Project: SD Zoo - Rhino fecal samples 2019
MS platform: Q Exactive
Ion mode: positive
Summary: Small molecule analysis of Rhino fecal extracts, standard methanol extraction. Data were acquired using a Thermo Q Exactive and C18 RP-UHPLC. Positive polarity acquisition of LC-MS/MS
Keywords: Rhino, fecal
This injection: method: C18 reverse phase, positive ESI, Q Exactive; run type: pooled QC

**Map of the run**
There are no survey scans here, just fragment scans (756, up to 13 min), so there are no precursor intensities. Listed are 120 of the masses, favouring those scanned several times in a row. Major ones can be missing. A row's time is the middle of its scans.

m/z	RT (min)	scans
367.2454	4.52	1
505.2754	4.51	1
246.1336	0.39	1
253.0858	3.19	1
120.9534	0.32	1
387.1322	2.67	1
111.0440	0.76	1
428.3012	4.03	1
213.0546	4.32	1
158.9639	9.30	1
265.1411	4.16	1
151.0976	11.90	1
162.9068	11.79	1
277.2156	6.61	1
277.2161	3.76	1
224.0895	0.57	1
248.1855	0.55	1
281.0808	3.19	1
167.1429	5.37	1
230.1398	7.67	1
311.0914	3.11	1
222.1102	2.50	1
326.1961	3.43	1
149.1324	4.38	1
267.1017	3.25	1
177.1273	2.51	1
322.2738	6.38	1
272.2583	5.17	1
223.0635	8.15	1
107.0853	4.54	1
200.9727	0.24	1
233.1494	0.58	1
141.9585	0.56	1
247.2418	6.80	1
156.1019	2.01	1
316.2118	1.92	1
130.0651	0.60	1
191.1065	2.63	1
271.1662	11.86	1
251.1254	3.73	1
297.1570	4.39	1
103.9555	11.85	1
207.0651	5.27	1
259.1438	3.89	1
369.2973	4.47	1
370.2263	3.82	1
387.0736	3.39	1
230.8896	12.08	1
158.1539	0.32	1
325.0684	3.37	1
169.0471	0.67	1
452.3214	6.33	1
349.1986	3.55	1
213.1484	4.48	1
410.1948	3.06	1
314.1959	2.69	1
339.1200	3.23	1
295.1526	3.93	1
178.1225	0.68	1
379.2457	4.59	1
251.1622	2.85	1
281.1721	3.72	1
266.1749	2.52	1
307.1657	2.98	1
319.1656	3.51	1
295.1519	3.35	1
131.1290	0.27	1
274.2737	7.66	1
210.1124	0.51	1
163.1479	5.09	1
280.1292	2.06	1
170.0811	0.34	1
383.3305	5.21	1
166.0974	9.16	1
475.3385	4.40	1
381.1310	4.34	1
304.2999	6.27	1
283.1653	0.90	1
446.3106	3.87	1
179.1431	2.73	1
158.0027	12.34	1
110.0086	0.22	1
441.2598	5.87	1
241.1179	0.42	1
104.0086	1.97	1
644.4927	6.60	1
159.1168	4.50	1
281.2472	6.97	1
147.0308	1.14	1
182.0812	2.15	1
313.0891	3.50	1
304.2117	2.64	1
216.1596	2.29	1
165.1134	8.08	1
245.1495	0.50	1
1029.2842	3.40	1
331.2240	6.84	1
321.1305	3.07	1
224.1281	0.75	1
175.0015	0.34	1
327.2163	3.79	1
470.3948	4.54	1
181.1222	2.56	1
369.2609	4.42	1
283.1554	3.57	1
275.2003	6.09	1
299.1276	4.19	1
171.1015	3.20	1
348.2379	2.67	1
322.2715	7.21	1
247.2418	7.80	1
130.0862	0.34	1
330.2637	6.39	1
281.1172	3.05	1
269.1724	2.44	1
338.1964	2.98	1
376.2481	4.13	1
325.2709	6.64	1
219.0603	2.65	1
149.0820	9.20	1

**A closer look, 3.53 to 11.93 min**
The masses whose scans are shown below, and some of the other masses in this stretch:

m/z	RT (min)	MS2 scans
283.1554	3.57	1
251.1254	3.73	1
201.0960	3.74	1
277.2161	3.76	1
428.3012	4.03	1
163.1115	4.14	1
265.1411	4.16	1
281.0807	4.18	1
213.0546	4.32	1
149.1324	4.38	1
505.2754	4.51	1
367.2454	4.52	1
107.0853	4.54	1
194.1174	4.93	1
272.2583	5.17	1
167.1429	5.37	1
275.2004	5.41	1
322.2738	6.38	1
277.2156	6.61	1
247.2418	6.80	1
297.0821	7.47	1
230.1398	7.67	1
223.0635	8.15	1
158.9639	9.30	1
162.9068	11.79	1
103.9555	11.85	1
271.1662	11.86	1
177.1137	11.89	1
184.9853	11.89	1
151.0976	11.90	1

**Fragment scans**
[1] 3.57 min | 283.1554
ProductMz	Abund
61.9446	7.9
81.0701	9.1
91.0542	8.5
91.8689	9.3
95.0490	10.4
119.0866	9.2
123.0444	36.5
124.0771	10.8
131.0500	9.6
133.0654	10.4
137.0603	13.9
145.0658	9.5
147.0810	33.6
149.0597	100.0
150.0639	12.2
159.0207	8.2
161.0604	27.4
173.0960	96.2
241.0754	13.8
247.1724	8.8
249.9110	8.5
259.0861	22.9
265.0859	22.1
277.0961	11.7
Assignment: Fragments with one fitting formula: 123.0444 C7H7O2+, 95.0490 C6H7O+, 91.0542 C7H7+, 81.0701 C6H9+.

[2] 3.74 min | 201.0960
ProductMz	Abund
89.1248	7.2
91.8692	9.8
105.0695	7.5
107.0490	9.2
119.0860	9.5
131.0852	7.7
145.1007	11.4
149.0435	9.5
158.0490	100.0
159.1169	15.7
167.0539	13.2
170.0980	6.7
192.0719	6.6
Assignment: No annotation.

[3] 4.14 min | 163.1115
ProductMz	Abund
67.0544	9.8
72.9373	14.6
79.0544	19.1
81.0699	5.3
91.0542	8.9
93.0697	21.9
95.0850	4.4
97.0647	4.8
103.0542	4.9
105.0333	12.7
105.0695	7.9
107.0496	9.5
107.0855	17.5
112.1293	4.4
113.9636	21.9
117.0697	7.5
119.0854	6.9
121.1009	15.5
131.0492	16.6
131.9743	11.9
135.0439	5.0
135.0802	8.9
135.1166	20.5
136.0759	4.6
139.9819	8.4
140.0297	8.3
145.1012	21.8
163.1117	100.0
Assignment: Composition C11H15O+; not identified further. Confidence 1.00.

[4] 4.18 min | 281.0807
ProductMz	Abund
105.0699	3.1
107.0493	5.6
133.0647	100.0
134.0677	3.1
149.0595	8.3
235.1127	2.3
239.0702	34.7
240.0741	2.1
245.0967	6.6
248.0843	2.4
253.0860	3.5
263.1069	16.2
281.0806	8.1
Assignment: Composition C17H13O4+; not identified further. Confidence 0.99.

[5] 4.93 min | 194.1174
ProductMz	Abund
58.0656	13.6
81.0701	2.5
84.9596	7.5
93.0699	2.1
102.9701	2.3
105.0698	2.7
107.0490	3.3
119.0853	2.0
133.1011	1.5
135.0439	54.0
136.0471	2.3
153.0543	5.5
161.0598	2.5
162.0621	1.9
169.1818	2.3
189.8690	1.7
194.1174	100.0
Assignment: Composition C11H16NO2+; not identified further. Confidence 1.00.
Structure candidates for C11H16NO2 [M]+, most likely first: (4-carboxyphenyl)methyl-trimethylazanium, C[N+](C)(C)Cc1ccc(C(=O)O)cc1 0.31 | (3-carboxyphenyl)methyl-trimethylazanium, C[N+](C)(C)Cc1cccc(C(=O)O)c1 0.05 | something else 0.64

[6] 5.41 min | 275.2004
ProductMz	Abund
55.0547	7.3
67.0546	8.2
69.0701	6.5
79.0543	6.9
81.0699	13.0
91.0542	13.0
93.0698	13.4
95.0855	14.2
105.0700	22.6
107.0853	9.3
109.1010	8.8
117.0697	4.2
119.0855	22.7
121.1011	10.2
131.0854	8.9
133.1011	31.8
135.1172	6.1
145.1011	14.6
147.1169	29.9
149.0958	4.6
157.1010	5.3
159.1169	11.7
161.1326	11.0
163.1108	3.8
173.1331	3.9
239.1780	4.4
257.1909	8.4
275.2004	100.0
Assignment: Composition C18H27O2+; not identified further. Confidence 1.00. Likely class: Fatty Acyls.

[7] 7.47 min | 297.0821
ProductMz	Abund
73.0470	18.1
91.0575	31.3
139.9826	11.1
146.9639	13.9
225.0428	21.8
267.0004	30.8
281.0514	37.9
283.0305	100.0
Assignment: Likely iron adduct ion: FeC10H25O4S+. Confidence 0.68.

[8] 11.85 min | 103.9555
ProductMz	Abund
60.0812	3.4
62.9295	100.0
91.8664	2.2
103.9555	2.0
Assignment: Likely inorganic or metal-containing ion. A better scan would help confirm this. Confidence 0.78.

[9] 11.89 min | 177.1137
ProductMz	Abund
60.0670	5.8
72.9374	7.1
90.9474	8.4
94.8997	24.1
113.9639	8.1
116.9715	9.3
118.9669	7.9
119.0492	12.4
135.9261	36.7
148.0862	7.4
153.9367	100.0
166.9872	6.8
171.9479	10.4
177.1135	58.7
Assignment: Likely inorganic or metal-containing ion. Confidence 0.80.

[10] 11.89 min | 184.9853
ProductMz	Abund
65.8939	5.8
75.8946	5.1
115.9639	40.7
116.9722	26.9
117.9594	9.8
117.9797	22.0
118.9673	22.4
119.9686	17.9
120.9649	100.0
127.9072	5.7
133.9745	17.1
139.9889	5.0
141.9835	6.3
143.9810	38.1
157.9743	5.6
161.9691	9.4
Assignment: Likely inorganic or metal-containing ion. Confidence 0.80.

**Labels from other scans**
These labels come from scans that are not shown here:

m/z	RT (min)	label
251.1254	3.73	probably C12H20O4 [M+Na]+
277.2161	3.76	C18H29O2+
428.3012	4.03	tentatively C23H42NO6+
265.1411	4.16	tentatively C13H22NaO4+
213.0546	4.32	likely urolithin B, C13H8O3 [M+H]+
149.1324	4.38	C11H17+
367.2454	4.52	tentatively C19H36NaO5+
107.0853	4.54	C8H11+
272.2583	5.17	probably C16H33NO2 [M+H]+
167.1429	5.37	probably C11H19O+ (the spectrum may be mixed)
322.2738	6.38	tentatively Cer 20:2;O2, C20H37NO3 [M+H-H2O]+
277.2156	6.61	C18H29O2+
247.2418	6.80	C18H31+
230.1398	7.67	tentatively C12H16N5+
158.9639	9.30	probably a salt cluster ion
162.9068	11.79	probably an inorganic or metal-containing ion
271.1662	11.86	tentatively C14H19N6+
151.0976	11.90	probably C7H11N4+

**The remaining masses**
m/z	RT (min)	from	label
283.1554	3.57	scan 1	not assigned
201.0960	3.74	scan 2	not assigned
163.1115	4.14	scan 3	C11H15O+
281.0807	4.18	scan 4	C17H13O4+
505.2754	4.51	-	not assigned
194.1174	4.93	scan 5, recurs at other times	C11H16NO2+ (perhaps background, or a peak's tail)
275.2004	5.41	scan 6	C18H27O2+
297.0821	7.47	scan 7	probably an iron adduct ion
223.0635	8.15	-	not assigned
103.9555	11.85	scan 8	probably an inorganic or metal-containing ion
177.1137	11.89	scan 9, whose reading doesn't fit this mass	not assigned
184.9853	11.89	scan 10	probably an inorganic or metal-containing ion